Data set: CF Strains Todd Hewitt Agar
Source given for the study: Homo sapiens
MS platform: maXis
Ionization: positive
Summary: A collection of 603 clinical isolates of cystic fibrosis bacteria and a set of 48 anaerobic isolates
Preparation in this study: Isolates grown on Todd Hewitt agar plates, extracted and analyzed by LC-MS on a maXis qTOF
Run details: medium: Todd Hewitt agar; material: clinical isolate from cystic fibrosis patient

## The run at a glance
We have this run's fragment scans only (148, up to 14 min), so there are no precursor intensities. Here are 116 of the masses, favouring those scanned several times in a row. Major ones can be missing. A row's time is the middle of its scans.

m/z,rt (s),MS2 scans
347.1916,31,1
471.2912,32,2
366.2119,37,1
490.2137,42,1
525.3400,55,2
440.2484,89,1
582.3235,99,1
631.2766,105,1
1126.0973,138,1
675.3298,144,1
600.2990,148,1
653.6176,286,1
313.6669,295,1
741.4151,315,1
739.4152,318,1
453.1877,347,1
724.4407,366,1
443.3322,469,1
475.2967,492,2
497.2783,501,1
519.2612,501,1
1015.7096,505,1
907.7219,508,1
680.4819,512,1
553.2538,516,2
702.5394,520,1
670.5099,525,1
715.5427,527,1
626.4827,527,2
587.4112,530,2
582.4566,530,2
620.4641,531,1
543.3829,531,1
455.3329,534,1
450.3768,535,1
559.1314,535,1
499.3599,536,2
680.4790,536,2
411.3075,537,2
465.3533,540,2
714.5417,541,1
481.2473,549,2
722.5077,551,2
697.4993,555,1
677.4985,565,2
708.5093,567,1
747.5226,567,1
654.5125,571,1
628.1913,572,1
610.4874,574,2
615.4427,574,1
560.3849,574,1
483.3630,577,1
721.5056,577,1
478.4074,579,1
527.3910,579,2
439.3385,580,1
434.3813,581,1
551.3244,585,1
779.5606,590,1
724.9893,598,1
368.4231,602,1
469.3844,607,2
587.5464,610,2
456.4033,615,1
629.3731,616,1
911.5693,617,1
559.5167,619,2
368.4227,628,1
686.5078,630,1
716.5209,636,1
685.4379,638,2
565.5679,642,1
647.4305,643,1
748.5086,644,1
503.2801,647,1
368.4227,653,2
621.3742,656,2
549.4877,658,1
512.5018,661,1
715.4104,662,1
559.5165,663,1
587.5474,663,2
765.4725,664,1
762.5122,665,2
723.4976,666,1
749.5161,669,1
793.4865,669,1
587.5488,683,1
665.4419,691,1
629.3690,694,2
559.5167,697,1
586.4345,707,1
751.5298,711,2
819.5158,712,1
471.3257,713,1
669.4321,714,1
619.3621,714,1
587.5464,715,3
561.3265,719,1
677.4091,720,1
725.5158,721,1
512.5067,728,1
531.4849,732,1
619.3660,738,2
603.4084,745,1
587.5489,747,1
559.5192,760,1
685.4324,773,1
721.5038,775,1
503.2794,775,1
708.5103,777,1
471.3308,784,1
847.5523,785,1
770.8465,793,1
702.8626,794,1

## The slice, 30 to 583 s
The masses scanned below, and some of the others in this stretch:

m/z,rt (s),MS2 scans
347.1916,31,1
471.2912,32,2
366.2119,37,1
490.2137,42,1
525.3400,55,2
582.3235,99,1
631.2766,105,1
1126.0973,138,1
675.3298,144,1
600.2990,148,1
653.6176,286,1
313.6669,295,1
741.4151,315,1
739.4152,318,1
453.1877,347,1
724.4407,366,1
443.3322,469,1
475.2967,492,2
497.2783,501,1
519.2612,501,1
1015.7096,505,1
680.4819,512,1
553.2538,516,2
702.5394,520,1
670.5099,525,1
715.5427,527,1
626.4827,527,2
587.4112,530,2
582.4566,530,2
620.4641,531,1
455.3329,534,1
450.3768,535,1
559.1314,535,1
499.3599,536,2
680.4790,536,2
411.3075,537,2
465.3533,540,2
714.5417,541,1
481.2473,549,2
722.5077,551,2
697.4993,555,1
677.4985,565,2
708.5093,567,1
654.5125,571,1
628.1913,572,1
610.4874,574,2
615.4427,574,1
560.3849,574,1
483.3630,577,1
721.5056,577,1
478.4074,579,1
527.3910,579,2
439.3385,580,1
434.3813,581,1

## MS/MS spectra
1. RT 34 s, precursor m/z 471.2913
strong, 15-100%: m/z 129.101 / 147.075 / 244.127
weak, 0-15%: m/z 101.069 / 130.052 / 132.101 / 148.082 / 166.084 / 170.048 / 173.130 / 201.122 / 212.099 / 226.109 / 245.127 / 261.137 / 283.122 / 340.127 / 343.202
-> Ion C21H39N6O6+, likely [M+H]+ of C21H38N6O6; structure open. This scan alone may not settle the call. Estimated probability 0.86.
Ranked candidates for C21H38N6O6 [M+H]+:
  CC(C)C(NC(=O)C(N)CCCCN)C(=O)N1CCCC1C(=O)NC(CCC(N)=O)C(=O)O (in silico), p=14%
  not listed, p=86%
Fragment ions:
  m/z 245.127 C14H17N2O2+
  m/z 244.127 C10H18N3O4+
  m/z 226.109 C12H12N5+
  m/z 201.122 C9H17N2O3+
  m/z 147.075 C5H11N2O3+
  m/z 132.101 C6H14NO2+
  m/z 129.101 C6H13N2O+

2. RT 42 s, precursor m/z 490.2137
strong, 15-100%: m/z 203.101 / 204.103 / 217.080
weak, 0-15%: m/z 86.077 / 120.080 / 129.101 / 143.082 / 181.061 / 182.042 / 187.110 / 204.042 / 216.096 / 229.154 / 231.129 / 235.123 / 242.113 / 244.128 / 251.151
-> Fragments with one fitting formula: 120.080 C8H10N+.

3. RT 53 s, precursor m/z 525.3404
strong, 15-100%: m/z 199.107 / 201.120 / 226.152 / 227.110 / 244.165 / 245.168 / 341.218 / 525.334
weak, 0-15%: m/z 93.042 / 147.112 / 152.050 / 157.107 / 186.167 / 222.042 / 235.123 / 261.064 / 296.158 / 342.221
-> Unknown.

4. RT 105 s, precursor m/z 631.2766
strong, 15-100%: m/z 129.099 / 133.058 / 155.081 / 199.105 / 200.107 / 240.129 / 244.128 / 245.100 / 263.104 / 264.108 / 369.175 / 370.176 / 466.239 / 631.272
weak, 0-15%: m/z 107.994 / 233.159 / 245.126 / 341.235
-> Unassigned.

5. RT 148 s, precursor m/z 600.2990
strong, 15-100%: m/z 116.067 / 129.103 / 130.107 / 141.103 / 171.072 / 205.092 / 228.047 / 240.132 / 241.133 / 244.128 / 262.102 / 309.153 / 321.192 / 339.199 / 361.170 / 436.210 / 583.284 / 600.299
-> Fragments with one fitting formula: 129.103 C6H13N2O+.

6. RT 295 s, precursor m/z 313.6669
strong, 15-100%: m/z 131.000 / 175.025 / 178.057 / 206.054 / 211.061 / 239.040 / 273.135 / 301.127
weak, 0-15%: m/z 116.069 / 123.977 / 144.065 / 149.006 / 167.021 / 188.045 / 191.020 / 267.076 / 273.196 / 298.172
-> No confident match or formula.

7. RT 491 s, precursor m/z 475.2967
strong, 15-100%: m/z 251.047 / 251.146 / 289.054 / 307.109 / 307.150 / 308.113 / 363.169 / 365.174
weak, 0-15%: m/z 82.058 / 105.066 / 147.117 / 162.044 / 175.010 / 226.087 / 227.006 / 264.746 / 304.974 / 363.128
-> Ion formula probably C28H44O4P+. Estimated probability 0.61.
Ranked candidates for C28H43O4P [M+H]+:
  CC(C)(C)CC(C)(C)c1ccc(OP(=O)(O)Oc2ccc(C(C)(C)CC(C)(C)C)cc2)cc1, p=29%
  bis(2,4-ditert-butylphenyl) hydrogen phosphate, CC(C)(C)c1ccc(OP(=O)(O)Oc2ccc(C(C)(C)C)cc2C(C)(C)C)c(C(C)(C)C)c1, p=6%
  bis(4-octylphenyl) hydrogen phosphate, CCCCCCCCc1ccc(OP(=O)(O)Oc2ccc(CCCCCCCC)cc2)cc1, p=5%
  bis(4-tert-butylphenyl) 2-ethylhexyl phosphate, CCCCC(CC)COP(=O)(Oc1ccc(C(C)(C)C)cc1)Oc1ccc(C(C)(C)C)cc1, p=5%
  2-hexyldecyl diphenyl phosphate, CCCCCCCCC(CCCCCC)COP(=O)(Oc1ccccc1)Oc1ccccc1, p=4%
  not listed, p=51%
Fragment ions:
  m/z 363.169 C20H28O4P+
  m/z 307.109 C16H20O4P+
  m/z 147.117 C11H15+

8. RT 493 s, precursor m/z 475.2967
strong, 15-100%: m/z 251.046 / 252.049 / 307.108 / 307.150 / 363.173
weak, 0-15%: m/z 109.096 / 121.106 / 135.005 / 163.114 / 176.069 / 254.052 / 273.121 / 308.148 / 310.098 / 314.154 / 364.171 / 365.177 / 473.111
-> Ion formula probably C28H44O4P+. This scan alone may not settle the call. Estimated probability 0.82.
Ranked candidates for C28H43O4P [M+H]+:
  CC(C)(C)CC(C)(C)c1ccc(OP(=O)(O)Oc2ccc(C(C)(C)CC(C)(C)C)cc2)cc1, p=21%
  bis(4-tert-butylphenyl) 2-ethylhexyl phosphate, CCCCC(CC)COP(=O)(Oc1ccc(C(C)(C)C)cc1)Oc1ccc(C(C)(C)C)cc1, p=13%
  bis(2,4-ditert-butylphenyl) hydrogen phosphate, CC(C)(C)c1ccc(OP(=O)(O)Oc2ccc(C(C)(C)C)cc2C(C)(C)C)c(C(C)(C)C)c1, p=6%
  bis(4-octylphenyl) hydrogen phosphate, CCCCCCCCc1ccc(OP(=O)(O)Oc2ccc(CCCCCCCC)cc2)cc1, p=3%
  not listed, p=57%
Fragment ions:
  m/z 363.173 C20H28O4P+
  m/z 307.108 C16H20O4P+
  m/z 251.046 C12H12O4P+

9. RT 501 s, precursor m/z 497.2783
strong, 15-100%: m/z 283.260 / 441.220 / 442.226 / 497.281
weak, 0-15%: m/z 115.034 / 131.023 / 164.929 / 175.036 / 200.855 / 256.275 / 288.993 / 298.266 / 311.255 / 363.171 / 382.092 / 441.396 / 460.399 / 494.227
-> Ion formula probably C28H43NaO4P+. Another ion of the same compound would help confirm this.

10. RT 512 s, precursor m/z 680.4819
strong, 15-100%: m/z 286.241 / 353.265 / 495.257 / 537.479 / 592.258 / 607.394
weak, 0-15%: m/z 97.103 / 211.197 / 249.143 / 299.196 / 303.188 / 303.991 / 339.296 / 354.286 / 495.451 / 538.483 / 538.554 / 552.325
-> Ion formula probably C42H67NO4P+. This scan alone may not settle the call.

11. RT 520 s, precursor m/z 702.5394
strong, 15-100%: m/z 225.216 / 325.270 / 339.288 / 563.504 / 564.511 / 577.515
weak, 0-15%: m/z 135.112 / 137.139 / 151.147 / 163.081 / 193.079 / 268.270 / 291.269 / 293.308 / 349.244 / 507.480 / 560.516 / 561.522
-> Ion formula probably C39H77NO7P+. This scan alone may not settle the call. Estimated probability 0.73.
Fragment ions:
  m/z 577.515 C37H69O4+
  m/z 564.511 C32H71NO4P+
  m/z 563.504 C36H67O4+
  m/z 561.522 C37H69O3+
  m/z 560.516 C33H71NO3P+
  m/z 339.288 C21H39O3+
  m/z 325.270 C20H37O3+
  m/z 291.269 C20H35O+
  m/z 151.147 C11H19+

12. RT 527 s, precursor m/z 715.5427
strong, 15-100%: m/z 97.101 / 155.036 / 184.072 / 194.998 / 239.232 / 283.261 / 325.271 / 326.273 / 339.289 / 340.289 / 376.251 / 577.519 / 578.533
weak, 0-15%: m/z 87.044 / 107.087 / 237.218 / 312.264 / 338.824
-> Fragments with one fitting formula: 97.101 C7H13+, 87.044 C4H7O2+.

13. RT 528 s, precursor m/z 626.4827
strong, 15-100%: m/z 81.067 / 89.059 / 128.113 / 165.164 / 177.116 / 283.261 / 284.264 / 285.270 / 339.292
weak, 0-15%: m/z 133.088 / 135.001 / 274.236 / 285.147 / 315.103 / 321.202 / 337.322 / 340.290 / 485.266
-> Fragments with one fitting formula: 165.164 C12H21+, 89.059 C4H9O2+. Commonly read as 89.059 (polyethylene glycol unit), though other structures fit.

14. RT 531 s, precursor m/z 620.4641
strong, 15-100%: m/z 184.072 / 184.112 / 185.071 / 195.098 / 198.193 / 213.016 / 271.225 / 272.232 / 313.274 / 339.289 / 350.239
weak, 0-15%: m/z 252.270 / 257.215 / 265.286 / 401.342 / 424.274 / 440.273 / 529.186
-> A weak lead: PC O-25:1, C33H66NO7P, [M+H]+. Estimated probability 0.65.
Fragment ions:
  m/z 440.273 C20H43NO7P+
  m/z 339.289 C21H39O3+
  m/z 313.274 C19H37O3+
  m/z 271.225 C16H31O3+
  m/z 265.286 C19H37+
  m/z 252.270 C17H34N+
  m/z 184.112 C13H14N+
  m/z 184.072 C5H15NO4P+

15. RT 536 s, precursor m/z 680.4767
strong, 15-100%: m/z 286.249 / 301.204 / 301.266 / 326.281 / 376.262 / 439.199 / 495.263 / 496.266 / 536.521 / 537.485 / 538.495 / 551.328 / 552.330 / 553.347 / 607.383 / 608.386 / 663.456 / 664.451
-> Ion formula probably C42H67NO4P+.

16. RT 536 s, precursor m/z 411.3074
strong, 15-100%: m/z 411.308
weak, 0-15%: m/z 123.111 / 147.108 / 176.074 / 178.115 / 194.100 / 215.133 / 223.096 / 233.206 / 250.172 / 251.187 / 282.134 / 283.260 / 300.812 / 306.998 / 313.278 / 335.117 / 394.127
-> Ion formula probably C22H44NaO5+. Another ion of the same compound would help confirm this.

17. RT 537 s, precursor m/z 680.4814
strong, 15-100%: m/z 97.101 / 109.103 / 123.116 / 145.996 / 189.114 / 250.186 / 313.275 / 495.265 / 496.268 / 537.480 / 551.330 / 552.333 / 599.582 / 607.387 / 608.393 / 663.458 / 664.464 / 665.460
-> Ion formula probably C42H67NO4P+. Estimated probability 0.58.
Fragment ions:
  m/z 607.387 C38H56O4P+ (loss of C4H11N)
  m/z 551.330 C34H48O4P+
  m/z 495.265 C30H40O4P+
  m/z 123.116 C9H15+
  m/z 97.101 C7H13+

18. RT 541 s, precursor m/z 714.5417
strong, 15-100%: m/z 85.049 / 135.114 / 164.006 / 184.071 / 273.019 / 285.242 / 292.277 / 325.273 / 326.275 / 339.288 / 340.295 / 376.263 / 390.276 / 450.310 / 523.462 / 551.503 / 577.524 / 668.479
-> Ion formula probably C40H77NO7P+. Estimated probability 0.58.
Fragment ions:
  m/z 551.503 C35H67O4+
  m/z 339.288 C21H39O3+
  m/z 325.273 C20H37O3+
  m/z 285.242 C17H33O3+

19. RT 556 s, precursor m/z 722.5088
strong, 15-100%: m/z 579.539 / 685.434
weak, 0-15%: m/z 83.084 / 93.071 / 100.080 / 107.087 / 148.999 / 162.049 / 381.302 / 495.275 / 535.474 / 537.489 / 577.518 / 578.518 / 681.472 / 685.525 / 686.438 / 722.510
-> Ion formula probably C39H74NNaO7P+. Another ion of the same compound would help confirm this. Some main peaks are unassigned, so the spectrum may be mixed.

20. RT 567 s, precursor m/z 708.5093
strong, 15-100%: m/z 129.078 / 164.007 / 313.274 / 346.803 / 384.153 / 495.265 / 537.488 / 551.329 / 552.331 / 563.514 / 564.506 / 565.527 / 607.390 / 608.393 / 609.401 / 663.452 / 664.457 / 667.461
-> Losses from the precursor: C2H7N to 663.452.

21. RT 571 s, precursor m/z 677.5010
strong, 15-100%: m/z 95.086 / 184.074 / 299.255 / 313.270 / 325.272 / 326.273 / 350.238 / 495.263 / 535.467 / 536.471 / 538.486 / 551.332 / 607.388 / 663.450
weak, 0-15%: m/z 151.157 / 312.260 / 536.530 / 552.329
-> Fragments with one fitting formula: 95.086 C7H11+.

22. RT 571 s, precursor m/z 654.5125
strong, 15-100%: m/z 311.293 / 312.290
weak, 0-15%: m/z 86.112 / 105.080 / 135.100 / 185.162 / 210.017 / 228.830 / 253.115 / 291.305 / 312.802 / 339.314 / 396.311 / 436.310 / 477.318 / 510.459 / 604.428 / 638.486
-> Ion C34H72NO10+, likely [M+NH4]+ of C34H68O10; structure open. Estimated probability 0.75.
Ranked candidates for C34H68O10 [M+NH4]+:
  CCCCCCCCCCCCCCCCCC(=O)OCCOCCOCCOCCOCCOCCOCCOCCO, p=44%
  not listed, p=56%
Fragment ions:
  m/z 638.486 C33H68NO10+ (loss of CH4)
  m/z 312.290 C19H38NO2+
  m/z 311.293 C20H39O2+
  m/z 291.305 C21H39+
  m/z 135.100 C6H15O3+

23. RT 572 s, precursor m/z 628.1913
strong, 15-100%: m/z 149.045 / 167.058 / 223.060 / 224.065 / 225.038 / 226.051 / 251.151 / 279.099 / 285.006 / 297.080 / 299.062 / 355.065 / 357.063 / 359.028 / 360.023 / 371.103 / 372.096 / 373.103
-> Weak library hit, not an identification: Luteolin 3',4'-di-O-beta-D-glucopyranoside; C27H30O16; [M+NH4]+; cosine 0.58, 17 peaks.

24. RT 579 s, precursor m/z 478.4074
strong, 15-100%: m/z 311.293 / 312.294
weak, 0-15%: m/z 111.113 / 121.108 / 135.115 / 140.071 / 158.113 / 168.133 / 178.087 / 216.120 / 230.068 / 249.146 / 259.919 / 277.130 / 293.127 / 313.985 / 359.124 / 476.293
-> Ion formula probably C26H56NO6+. Some main peaks are unassigned, so the spectrum may be mixed.

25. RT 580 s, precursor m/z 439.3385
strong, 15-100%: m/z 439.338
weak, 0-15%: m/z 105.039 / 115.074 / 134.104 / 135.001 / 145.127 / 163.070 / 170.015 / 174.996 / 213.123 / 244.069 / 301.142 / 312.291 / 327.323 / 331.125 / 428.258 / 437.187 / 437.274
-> Ion formula probably C24H48NaO5+. Another ion of the same compound would help confirm this.

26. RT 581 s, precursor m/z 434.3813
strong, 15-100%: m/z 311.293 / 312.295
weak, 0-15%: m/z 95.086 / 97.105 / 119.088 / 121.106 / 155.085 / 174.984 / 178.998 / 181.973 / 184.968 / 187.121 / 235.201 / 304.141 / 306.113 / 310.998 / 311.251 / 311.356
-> Ion formula probably C24H52NO5+. This scan alone may not settle the call. Some main peaks are unassigned, so the spectrum may be mixed.

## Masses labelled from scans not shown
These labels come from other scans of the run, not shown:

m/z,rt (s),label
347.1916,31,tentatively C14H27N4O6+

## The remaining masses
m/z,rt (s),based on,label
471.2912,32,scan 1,probably C21H38N6O6 [M+H]+
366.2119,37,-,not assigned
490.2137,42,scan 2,not assigned
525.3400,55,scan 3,not assigned
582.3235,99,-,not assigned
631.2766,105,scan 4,not assigned
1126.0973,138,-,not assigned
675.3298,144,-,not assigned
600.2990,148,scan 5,not assigned
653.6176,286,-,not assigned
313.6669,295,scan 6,not assigned
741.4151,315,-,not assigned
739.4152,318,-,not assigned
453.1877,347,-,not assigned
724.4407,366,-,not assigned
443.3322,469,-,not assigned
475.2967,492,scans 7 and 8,tentatively C28H44O4P+
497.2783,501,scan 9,tentatively C28H43NaO4P+
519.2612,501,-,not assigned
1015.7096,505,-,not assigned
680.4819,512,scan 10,tentatively C42H67NO4P+
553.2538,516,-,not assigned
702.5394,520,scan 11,tentatively C39H77NO7P+
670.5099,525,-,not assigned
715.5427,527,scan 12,not assigned
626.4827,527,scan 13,not assigned
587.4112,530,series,"likely a PEG-type polymer or detergent, one of a series with steps of C2H4O"
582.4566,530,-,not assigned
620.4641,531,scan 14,"tentatively PC O-25:1, C33H66NO7P [M+H]+"
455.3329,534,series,"likely a PEG-type polymer or detergent, one of a series with steps of C2H4O"
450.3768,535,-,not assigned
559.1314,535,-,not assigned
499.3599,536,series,"likely a PEG-type polymer or detergent, one of a series with steps of C2H4O"
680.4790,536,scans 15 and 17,tentatively C42H67NO4P+
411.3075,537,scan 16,"tentatively C22H44NaO5+, in a PEG-type series, so probably a contaminant"
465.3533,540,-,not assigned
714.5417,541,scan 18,tentatively C40H77NO7P+
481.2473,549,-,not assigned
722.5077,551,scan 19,tentatively C39H74NNaO7P+ (the spectrum may be mixed)
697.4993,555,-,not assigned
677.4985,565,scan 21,not assigned
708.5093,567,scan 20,not assigned
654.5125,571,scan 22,probably C34H68O10 [M+NH4]+
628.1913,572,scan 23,not assigned
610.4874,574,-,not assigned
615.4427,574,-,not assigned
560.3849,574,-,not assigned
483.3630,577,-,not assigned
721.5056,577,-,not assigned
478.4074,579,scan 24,tentatively C26H56NO6+ (the spectrum may be mixed)
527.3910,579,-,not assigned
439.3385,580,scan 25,tentatively C24H48NaO5+
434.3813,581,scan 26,tentatively C24H52NO5+ (the spectrum may be mixed)